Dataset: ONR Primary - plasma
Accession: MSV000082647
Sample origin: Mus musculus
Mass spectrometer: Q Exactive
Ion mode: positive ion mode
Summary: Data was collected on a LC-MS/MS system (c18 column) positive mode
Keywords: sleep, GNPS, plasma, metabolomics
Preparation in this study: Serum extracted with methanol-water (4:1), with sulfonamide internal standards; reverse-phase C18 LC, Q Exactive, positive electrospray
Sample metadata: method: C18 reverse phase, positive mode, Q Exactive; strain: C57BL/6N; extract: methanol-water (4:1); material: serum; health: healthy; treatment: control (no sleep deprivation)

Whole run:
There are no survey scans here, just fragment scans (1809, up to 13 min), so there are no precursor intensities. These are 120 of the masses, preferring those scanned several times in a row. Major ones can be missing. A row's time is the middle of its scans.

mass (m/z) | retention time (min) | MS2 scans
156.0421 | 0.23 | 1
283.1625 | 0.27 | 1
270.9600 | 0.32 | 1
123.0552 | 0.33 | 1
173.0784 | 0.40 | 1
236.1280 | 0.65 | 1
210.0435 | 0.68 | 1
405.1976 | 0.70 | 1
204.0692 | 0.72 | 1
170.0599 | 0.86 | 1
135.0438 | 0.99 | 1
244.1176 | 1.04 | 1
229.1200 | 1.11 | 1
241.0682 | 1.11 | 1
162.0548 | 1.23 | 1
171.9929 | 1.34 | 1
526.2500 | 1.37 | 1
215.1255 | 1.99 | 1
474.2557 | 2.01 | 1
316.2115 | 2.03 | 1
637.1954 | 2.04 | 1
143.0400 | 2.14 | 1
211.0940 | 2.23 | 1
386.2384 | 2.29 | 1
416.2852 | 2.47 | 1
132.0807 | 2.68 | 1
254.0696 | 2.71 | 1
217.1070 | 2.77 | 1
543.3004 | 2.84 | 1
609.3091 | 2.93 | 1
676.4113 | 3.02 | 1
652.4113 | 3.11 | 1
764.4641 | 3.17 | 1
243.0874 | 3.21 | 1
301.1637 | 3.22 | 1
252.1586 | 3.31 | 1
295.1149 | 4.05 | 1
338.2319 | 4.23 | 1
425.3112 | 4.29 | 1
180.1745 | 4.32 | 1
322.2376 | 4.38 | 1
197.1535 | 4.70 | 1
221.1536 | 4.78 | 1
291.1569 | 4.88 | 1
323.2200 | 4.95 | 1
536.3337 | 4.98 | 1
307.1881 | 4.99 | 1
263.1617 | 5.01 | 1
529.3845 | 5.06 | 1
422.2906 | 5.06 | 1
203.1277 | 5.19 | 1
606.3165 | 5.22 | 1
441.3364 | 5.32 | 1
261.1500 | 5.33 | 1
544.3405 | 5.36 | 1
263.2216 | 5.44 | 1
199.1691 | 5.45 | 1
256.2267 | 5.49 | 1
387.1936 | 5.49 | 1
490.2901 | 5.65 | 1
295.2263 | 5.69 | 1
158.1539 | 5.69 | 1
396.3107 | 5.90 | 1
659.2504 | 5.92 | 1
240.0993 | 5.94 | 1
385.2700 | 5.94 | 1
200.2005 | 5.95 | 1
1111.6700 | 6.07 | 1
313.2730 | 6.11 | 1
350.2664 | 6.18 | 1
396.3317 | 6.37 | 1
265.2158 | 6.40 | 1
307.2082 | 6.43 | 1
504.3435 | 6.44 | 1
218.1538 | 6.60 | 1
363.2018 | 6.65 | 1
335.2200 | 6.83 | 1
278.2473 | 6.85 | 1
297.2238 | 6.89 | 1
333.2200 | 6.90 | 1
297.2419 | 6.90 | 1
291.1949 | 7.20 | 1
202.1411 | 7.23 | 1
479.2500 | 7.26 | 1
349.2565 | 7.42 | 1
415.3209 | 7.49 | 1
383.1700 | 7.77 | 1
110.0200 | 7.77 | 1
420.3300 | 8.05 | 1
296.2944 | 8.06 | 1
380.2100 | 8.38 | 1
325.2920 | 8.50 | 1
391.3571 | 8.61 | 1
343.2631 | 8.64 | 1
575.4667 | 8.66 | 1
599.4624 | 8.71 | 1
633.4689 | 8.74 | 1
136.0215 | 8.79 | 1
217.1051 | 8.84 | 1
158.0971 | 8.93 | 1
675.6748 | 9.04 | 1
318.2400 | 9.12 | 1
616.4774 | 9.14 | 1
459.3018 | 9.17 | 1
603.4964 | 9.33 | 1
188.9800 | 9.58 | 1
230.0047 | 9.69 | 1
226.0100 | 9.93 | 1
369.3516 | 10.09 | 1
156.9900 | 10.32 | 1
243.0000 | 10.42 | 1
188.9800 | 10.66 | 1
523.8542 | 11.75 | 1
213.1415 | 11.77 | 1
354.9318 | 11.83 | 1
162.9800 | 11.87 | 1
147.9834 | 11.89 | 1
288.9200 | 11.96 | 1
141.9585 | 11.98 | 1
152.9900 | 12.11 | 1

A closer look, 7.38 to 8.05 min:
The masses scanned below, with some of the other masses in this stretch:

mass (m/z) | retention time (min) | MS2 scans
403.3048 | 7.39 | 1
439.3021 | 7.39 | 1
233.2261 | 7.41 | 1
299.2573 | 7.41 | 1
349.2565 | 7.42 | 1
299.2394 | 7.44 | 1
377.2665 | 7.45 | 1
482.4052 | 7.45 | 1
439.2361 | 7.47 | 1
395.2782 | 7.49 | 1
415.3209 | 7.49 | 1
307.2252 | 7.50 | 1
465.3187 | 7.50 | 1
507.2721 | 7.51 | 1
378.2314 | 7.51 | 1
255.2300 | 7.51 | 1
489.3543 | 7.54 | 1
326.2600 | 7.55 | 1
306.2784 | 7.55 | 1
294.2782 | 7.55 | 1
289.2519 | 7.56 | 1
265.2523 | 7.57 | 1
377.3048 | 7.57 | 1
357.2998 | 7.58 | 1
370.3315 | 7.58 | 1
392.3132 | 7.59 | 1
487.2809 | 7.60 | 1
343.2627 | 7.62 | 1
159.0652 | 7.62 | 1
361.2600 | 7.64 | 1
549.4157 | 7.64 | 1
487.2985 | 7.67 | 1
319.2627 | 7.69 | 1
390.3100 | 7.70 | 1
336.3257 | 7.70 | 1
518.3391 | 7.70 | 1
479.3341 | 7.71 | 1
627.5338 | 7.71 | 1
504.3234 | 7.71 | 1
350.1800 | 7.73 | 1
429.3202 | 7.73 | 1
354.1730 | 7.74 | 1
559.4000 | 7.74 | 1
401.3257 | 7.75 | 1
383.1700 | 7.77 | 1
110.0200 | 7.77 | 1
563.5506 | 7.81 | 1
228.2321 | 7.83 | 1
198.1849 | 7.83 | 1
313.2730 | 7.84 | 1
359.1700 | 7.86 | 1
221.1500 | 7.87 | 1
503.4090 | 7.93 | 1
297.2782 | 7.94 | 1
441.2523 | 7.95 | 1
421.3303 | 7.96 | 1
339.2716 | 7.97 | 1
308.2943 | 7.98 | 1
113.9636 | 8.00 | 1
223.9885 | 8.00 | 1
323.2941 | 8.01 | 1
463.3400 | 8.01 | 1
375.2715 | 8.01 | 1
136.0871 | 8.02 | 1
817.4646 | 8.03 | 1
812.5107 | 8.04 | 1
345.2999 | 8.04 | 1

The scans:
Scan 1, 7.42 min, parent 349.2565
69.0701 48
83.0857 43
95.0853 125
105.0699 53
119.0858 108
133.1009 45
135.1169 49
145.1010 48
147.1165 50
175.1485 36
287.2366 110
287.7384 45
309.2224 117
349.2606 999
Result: Small ions: 147.1165 C11H15+, 145.1010 C11H13+, 135.1169 C10H15+, 133.1009 C10H13+, 119.0858 C9H11+, 105.0699 C8H9+, 95.0853 C7H11+, 83.0857 C6H11+, 69.0701 C5H9+.

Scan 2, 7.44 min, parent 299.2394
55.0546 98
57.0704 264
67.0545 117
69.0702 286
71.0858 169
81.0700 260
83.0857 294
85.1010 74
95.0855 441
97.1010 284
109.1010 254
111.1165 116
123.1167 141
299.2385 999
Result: Small ions: 123.1167 C9H15+, 111.1165 C8H15+, 109.1010 C8H13+, 97.1010 C7H13+, 95.0855 C7H11+, 85.1010 C6H13+, 83.0857 C6H11+, 81.0700 C6H9+, 71.0858 C5H11+, 69.0702 C5H9+, 67.0545 C5H7+, 57.0704 C4H9+, 55.0546 C4H7+. Candidate ion formulas, none certain: C18H35OS+, score 0.09.

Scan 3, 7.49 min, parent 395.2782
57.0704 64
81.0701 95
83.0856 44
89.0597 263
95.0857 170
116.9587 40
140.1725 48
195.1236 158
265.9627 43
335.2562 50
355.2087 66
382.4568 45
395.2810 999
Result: Ion formula probably C23H39O5+.
Peak assignments: m/z 57.0704 C4H9+ | m/z 81.0701 C6H9+ | m/z 83.0856 C6H11+ | m/z 95.0857 C7H11+ | m/z 195.1236 C8H19O5+ | m/z 395.2810 C23H39O5+ (precursor)

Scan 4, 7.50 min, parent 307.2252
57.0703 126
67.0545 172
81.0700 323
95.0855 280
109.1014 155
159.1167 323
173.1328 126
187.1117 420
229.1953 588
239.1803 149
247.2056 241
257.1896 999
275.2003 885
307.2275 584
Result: Composition C19H31O3+; not identified further.
Candidates for C19H30O3 [M+H]+, with the chance of each: CCC=CCC1=C(CCCCCCCC(=O)OC)CCC1=O (in silico), p=0.08 | CCCCC=CC1=C(CCCCCCC(=O)OC)C(=O)CC1, p=0.05 | CCCC=CC1=C(CCCCCCCC(=O)OC)C(=O)CC1, p=0.05 | something else, p=0.82
Peak assignments: m/z 57.0703 C4H9+ | m/z 67.0545 C5H7+ | m/z 81.0700 C6H9+ | m/z 95.0855 C7H11+ | m/z 109.1014 C8H13+ (loss of C11H18O3) | m/z 159.1167 C12H15+ (loss of C7H16O3) | m/z 173.1328 C13H17+ (loss of C6H14O3) | m/z 229.1953 C17H25+ (loss of C2H6O3) | m/z 239.1803 C18H23+ | m/z 247.2056 C17H27O+ (loss of C2H4O2) | m/z 257.1896 C18H25O+ | m/z 275.2003 C18H27O2+ (loss of CH4O) | m/z 307.2275 C19H31O3+ (precursor)

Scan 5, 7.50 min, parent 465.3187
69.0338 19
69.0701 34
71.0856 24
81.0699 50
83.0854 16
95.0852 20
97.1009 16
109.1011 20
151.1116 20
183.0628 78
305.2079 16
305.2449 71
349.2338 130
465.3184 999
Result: Ion formula probably C25H46NaO6+.
Peak assignments: m/z 69.0338 C4H5O+ | m/z 69.0701 C5H9+ | m/z 71.0856 C5H11+ | m/z 81.0699 C6H9+ | m/z 83.0854 C6H11+ | m/z 95.0852 C7H11+ | m/z 97.1009 C7H13+ | m/z 109.1011 C8H13+ | m/z 151.1116 C10H15O+ | m/z 183.0628 C7H12NaO4+ | m/z 305.2079 C17H30NaO3+ (loss of C8H16O3) | m/z 305.2449 C18H34NaO2+ (loss of C7H12O4) | m/z 349.2338 C19H34NaO4+ (loss of C6H12O2) | m/z 465.3184 C25H46NaO6+ (precursor)

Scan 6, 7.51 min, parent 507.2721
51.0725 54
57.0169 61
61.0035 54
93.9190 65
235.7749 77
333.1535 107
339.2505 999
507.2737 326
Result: Ion formula probably C29H40NaO6+. Another ion of the same compound would help confirm this.

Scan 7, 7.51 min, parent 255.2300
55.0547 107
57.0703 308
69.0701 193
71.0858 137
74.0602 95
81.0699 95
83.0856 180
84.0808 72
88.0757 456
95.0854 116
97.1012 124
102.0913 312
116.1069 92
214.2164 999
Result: Small ions: 97.1012 C7H13+, 95.0854 C7H11+, 83.0856 C6H11+, 81.0699 C6H9+, 55.0547 C4H7+.

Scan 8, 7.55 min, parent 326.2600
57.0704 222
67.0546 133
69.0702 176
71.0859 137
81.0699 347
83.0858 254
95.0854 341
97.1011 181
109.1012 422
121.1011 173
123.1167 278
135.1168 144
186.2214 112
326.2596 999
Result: Small ions: 135.1168 C10H15+, 123.1167 C9H15+, 121.1011 C9H13+, 109.1012 C8H13+, 97.1011 C7H13+, 95.0854 C7H11+, 83.0858 C6H11+, 81.0699 C6H9+, 71.0859 C5H11+, 69.0702 C5H9+, 67.0546 C5H7+, 57.0704 C4H9+.

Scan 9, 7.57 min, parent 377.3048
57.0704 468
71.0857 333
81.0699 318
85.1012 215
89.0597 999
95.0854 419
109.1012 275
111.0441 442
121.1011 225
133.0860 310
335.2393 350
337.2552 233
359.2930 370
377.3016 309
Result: Composition C24H41O3+; not identified further.
Peak assignments: m/z 57.0704 C4H9+ | m/z 71.0857 C5H11+ | m/z 81.0699 C6H9+ | m/z 85.1012 C6H13+ | m/z 95.0854 C7H11+ | m/z 109.1012 C8H13+ | m/z 111.0441 C6H7O2+ | m/z 121.1011 C9H13+ | m/z 359.2930 C24H39O2+ (loss of H2O) | m/z 377.3016 C24H41O3+ (precursor)

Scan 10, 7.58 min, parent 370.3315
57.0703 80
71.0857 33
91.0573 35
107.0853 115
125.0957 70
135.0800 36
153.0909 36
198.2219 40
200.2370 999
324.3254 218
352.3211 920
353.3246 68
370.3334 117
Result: Ion C22H44NO3+, likely [M+H]+ of C22H43NO3; structure open.
Peak assignments: m/z 57.0703 C4H9+ | m/z 107.0853 C8H11+ | m/z 125.0957 C8H13O+ | m/z 198.2219 C13H28N+ (loss of C9H16O3) | m/z 200.2370 C13H30N+ (loss of C9H14O3) | m/z 324.3254 C21H42NO+ (loss of CH2O2) | m/z 352.3211 C22H42NO2+ (loss of H2O) | m/z 370.3334 C22H44NO3+ (precursor)

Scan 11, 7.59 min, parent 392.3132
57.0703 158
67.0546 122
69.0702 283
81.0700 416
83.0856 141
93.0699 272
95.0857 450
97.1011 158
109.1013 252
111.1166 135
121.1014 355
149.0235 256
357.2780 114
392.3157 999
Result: Comes out with scan 10, and together they fit one molecule, C22H43NO3, as [M+H]+ there and [M+Na]+ here. The ion is then C22H43NNaO3+.
Peak assignments: m/z 57.0703 C4H9+ | m/z 67.0546 C5H7+ | m/z 69.0702 C5H9+ | m/z 81.0700 C6H9+ | m/z 83.0856 C6H11+ | m/z 93.0699 C7H9+ | m/z 95.0857 C7H11+ | m/z 97.1011 C7H13+ | m/z 109.1013 C8H13+ | m/z 111.1166 C8H15+ | m/z 121.1014 C9H13+ | m/z 392.3157 C22H43NNaO3+ (precursor)

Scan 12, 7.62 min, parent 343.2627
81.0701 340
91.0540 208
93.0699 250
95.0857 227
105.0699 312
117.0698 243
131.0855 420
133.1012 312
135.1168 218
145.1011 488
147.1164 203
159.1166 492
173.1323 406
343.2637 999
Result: Composition C23H35O2+; not identified further.
Peak assignments: m/z 81.0701 C6H9+ | m/z 91.0540 C7H7+ | m/z 93.0699 C7H9+ | m/z 95.0857 C7H11+ | m/z 105.0699 C8H9+ | m/z 117.0698 C9H9+ | m/z 131.0855 C10H11+ | m/z 133.1012 C10H13+ | m/z 135.1168 C10H15+ | m/z 145.1011 C11H13+ (loss of C12H22O2) | m/z 147.1164 C11H15+ (loss of C12H20O2) | m/z 159.1166 C12H15+ (loss of C11H20O2) | m/z 173.1323 C13H17+ (loss of C10H18O2) | m/z 343.2637 C23H35O2+ (precursor)

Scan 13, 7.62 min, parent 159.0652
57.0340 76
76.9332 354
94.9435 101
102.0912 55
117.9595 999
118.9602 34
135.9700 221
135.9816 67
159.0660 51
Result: Reads as inorganic or metal-containing ion.

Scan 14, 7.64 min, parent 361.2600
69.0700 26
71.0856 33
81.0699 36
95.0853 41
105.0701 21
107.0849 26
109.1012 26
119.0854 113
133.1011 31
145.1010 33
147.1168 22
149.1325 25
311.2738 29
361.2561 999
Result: Small ions: 149.1325 C11H17+, 147.1168 C11H15+, 145.1010 C11H13+, 133.1011 C10H13+, 119.0854 C9H11+, 109.1012 C8H13+, 107.0849 C8H11+, 105.0701 C8H9+, 95.0853 C7H11+, 81.0699 C6H9+, 71.0856 C5H11+, 69.0700 C5H9+. Candidate ion formulas, none certain: C20H33N4O2+, score 0.15.

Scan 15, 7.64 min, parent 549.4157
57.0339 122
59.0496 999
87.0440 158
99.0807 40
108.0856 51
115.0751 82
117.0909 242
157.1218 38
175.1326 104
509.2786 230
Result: Candidate ion formulas, none certain: C33H57O6+, score 0.50. Top candidate: [M+H]+ of C33H56O6. Assuming C33H57O6+: assigned ions: 175.1326 C9H19O3+, 117.0909 C6H13O2+, 115.0751 C6H11O2+, 99.0807 C6H11O+, 87.0440 C4H7O2+, 59.0496 C3H7O+, 57.0339 C3H5O+.

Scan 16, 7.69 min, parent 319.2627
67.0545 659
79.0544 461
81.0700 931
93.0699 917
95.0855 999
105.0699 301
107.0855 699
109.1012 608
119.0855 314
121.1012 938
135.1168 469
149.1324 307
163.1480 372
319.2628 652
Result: Tentatively the lipid FA 20:3;O methyl ester (C21H36O3, [M+H-H2O]+).
Peak assignments: m/z 67.0545 C5H7+ | m/z 79.0544 C6H7+ | m/z 81.0700 C6H9+ | m/z 93.0699 C7H9+ | m/z 95.0855 C7H11+ | m/z 105.0699 C8H9+ | m/z 107.0855 C8H11+ | m/z 109.1012 C8H13+ | m/z 119.0855 C9H11+ | m/z 121.1012 C9H13+ (loss of C12H22O2) | m/z 135.1168 C10H15+ (loss of C11H20O2) | m/z 149.1324 C11H17+ (loss of C10H18O2) | m/z 163.1480 C12H19+ (loss of C9H16O2) | m/z 319.2628 C21H35O2+ (precursor)

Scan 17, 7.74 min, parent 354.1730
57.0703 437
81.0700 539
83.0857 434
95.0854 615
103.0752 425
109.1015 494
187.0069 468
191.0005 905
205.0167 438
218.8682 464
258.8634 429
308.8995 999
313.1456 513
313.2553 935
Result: Small ions: 109.1015 C8H13+, 103.0752 C5H11O2+, 95.0854 C7H11+, 83.0857 C6H11+, 81.0700 C6H9+, 57.0703 C4H9+.

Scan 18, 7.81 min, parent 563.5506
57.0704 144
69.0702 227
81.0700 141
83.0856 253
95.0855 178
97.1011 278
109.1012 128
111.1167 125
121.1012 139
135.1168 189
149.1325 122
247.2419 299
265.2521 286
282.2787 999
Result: Composition C36H71N2O2+; not identified further. A better scan would help confirm this.
Peak assignments: m/z 57.0704 C4H9+ | m/z 69.0702 C5H9+ | m/z 81.0700 C6H9+ | m/z 83.0856 C6H11+ | m/z 95.0855 C7H11+ | m/z 97.1011 C7H13+ | m/z 109.1012 C8H13+ | m/z 111.1167 C8H15+ | m/z 121.1012 C9H13+ | m/z 135.1168 C10H15+ | m/z 149.1325 C11H17+ | m/z 247.2419 C18H31+ | m/z 265.2521 C18H33O+ | m/z 282.2787 C18H36NO+

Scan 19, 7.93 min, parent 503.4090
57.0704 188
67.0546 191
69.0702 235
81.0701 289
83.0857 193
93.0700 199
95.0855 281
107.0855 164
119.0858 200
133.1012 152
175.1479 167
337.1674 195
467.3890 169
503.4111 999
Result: Level 3: related to the [M+H-H2O]+ ion of Panaxatriol, CC1(C)CCCC(C)(C2CCC3(C)C2C(O)CC2C4(C)CCC(O)C(C)(C)C4C(O)CC23C)O1, with +C2H4O (+44.0262 Da). 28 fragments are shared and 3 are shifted. Ion formula C32H55O4+. The scaffold is a hypothesis.
Peak assignments: m/z 57.0704 C4H9+ | m/z 67.0546 C5H7+ | m/z 69.0702 C5H9+ | m/z 81.0701 C6H9+ | m/z 83.0857 C6H11+ | m/z 93.0700 C7H9+ | m/z 95.0855 C7H11+ | m/z 107.0855 C8H11+ | m/z 119.0858 C9H11+ | m/z 133.1012 C10H13+ | m/z 175.1479 C13H19+ | m/z 467.3890 C32H51O2+ (loss of 2 H2O) | m/z 503.4111 C32H55O4+ (precursor)

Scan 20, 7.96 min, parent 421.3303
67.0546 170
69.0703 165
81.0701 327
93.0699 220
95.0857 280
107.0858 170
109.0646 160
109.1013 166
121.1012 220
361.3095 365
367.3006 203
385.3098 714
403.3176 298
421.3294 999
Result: Composition C26H45O4+; not identified further.
Peak assignments: m/z 67.0546 C5H7+ | m/z 69.0703 C5H9+ | m/z 81.0701 C6H9+ | m/z 93.0699 C7H9+ | m/z 95.0857 C7H11+ | m/z 107.0858 C8H11+ | m/z 109.0646 C7H9O+ | m/z 109.1013 C8H13+ | m/z 121.1012 C9H13+ | m/z 361.3095 C24H41O2+ (loss of C2H4O2) | m/z 367.3006 C26H39O+ (loss of 3 H2O) | m/z 385.3098 C26H41O2+ (loss of 2 H2O) | m/z 421.3294 C26H45O4+ (precursor)

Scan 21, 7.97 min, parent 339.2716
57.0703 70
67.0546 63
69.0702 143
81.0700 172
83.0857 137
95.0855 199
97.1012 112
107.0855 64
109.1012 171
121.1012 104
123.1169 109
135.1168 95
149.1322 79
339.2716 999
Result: The ion is best explained as C21H39OS+.
Peak assignments: m/z 57.0703 C4H9+ | m/z 67.0546 C5H7+ | m/z 69.0702 C5H9+ | m/z 81.0700 C6H9+ | m/z 83.0857 C6H11+ | m/z 95.0855 C7H11+ | m/z 97.1012 C7H13+ | m/z 107.0855 C8H11+ | m/z 109.1012 C8H13+ | m/z 121.1012 C9H13+ | m/z 123.1169 C9H15+ | m/z 135.1168 C10H15+ | m/z 149.1322 C11H17+ (loss of C10H22OS) | m/z 339.2716 C21H39OS+ (precursor)

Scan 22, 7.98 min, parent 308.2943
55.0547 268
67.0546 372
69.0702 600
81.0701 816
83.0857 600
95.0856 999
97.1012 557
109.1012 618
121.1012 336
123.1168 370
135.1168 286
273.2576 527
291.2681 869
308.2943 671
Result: Composition C20H38NO+; not identified further.
Peak assignments: m/z 55.0547 C4H7+ | m/z 67.0546 C5H7+ | m/z 69.0702 C5H9+ | m/z 81.0701 C6H9+ | m/z 83.0857 C6H11+ | m/z 95.0856 C7H11+ | m/z 97.1012 C7H13+ | m/z 109.1012 C8H13+ (loss of C12H25NO) | m/z 121.1012 C9H13+ (loss of C11H25NO) | m/z 123.1168 C9H15+ (loss of C11H23NO) | m/z 135.1168 C10H15+ (loss of C10H23NO) | m/z 273.2576 C20H33+ (loss of H2O + NH3) | m/z 291.2681 C20H35O+ (loss of NH3) | m/z 308.2943 C20H38NO+ (precursor)

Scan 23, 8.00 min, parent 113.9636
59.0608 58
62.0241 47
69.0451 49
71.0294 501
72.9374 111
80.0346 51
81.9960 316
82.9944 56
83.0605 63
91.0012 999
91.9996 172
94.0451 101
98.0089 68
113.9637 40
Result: No annotation.

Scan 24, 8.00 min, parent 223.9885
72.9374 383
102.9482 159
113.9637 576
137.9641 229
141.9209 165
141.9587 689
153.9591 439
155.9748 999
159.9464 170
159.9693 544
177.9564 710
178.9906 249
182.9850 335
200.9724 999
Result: Reads as inorganic or metal-containing ion.

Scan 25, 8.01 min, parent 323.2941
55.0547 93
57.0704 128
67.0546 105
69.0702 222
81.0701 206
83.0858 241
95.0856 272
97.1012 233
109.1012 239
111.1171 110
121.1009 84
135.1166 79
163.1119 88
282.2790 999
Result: Ion formula probably C21H39O2+.
Peak assignments: m/z 55.0547 C4H7+ | m/z 57.0704 C4H9+ | m/z 67.0546 C5H7+ | m/z 69.0702 C5H9+ | m/z 81.0701 C6H9+ | m/z 83.0858 C6H11+ | m/z 95.0856 C7H11+ | m/z 97.1012 C7H13+ | m/z 109.1012 C8H13+ | m/z 111.1171 C8H15+ | m/z 121.1009 C9H13+ | m/z 135.1166 C10H15+ (loss of C11H24O2) | m/z 163.1119 C11H15O+

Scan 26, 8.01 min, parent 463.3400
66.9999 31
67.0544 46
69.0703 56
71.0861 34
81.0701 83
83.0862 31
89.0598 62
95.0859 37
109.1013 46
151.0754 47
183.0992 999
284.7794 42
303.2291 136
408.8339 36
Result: Small ions: 89.0598 C4H9O2+, 81.0701 C6H9+, 69.0703 C5H9+.

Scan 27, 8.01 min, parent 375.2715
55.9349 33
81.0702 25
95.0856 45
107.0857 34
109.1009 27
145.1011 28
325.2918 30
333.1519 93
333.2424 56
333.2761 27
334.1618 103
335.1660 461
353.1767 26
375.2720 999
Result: Small ions: 145.1011 C11H13+, 109.1009 C8H13+, 107.0857 C8H11+, 95.0856 C7H11+, 81.0702 C6H9+.

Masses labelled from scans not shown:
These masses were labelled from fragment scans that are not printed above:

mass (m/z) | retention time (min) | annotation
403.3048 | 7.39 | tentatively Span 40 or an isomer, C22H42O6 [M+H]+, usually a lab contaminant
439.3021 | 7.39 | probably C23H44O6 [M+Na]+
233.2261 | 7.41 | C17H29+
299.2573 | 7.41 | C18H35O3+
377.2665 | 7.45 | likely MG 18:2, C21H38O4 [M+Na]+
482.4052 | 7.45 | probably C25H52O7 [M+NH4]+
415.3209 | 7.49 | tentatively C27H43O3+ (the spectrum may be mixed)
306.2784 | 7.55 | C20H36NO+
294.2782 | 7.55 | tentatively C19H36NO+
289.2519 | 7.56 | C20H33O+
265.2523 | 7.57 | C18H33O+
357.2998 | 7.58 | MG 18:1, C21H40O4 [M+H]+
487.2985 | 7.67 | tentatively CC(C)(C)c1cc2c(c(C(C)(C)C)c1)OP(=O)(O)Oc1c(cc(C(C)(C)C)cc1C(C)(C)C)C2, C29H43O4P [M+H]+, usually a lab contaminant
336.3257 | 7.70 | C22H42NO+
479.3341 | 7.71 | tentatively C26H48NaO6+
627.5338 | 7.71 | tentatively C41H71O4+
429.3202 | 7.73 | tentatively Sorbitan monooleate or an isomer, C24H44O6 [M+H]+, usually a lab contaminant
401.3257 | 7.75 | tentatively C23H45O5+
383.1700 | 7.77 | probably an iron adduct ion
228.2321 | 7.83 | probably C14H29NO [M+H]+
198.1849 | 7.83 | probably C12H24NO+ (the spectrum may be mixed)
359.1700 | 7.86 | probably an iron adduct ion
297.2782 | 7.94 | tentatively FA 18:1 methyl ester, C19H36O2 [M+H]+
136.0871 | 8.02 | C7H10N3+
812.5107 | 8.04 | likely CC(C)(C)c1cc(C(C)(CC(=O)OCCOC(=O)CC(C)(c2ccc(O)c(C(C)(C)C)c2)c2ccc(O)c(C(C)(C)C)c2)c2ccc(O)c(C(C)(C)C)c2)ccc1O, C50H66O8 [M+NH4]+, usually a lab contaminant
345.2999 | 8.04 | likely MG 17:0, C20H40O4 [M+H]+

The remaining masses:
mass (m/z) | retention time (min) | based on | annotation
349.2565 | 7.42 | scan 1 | not assigned
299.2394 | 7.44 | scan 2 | not assigned
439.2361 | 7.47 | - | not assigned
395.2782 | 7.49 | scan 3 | tentatively C23H39O5+
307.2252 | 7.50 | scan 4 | C19H31O3+
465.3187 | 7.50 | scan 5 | tentatively C25H46NaO6+
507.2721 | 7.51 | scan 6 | tentatively C29H40NaO6+
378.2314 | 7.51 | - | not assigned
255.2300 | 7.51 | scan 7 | not assigned
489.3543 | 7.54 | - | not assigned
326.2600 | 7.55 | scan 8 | not assigned
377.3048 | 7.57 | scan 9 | C24H41O3+
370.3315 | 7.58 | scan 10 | probably C22H43NO3 [M+H]+
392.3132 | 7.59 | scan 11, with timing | probably [M+Na]+ of the molecule that gives 370.3315 (C22H43NO3)
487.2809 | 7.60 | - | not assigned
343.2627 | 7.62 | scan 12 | C23H35O2+
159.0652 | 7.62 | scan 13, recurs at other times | probably an inorganic or metal-containing ion (perhaps background, or a peak's tail)
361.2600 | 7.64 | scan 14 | not assigned
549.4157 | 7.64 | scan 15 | not assigned
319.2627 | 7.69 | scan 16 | tentatively FA 20:3;O methyl ester, C21H36O3 [M+H-H2O]+
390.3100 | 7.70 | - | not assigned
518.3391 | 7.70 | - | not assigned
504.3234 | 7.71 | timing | probably [M+NH4]+ of the molecule that gives 487.2985 (C29H43O4P), usually a lab contaminant
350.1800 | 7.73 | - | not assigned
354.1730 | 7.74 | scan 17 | not assigned
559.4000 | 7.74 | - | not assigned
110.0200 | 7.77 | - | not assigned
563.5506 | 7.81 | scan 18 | probably C36H71N2O2+
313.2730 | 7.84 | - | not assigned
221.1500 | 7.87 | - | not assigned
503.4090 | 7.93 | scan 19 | C32H55O4+
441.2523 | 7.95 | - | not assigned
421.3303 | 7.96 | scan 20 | C26H45O4+
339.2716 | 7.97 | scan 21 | C21H39OS+
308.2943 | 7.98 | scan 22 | C20H38NO+
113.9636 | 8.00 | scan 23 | not assigned
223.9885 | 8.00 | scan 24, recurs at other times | probably an inorganic or metal-containing ion (perhaps background, or a peak's tail)
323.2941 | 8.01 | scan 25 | tentatively C21H39O2+
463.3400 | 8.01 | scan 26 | not assigned
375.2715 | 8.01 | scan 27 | not assigned
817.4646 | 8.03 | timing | probably [M+Na]+ of the molecule that gives 812.5107 (C50H66O8), usually a lab contaminant

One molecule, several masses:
- At 7.58 min, 2 masses probably come from one molecule, C22H43NO3: 370.3315 [M+H]+ and 392.3132 [M+Na]+.
- At 7.67 min, 2 masses probably come from one molecule, tentatively CC(C)(C)c1cc2c(c(C(C)(C)C)c1)OP(=O)(O)Oc1c(cc(C(C)(C)C)cc1C(C)(C)C)C2 (C29H43O4P), usually a lab contaminant: 487.2985 [M+H]+ and 504.3234 [M+NH4]+.
- At 8.04 min, 2 masses probably come from one molecule, likely CC(C)(C)c1cc(C(C)(CC(=O)OCCOC(=O)CC(C)(c2ccc(O)c(C(C)(C)C)c2)c2ccc(O)c(C(C)(C)C)c2)c2ccc(O)c(C(C)(C)C)c2)ccc1O (C50H66O8), usually a lab contaminant: 812.5107 [M+NH4]+ and 817.4646 [M+Na]+.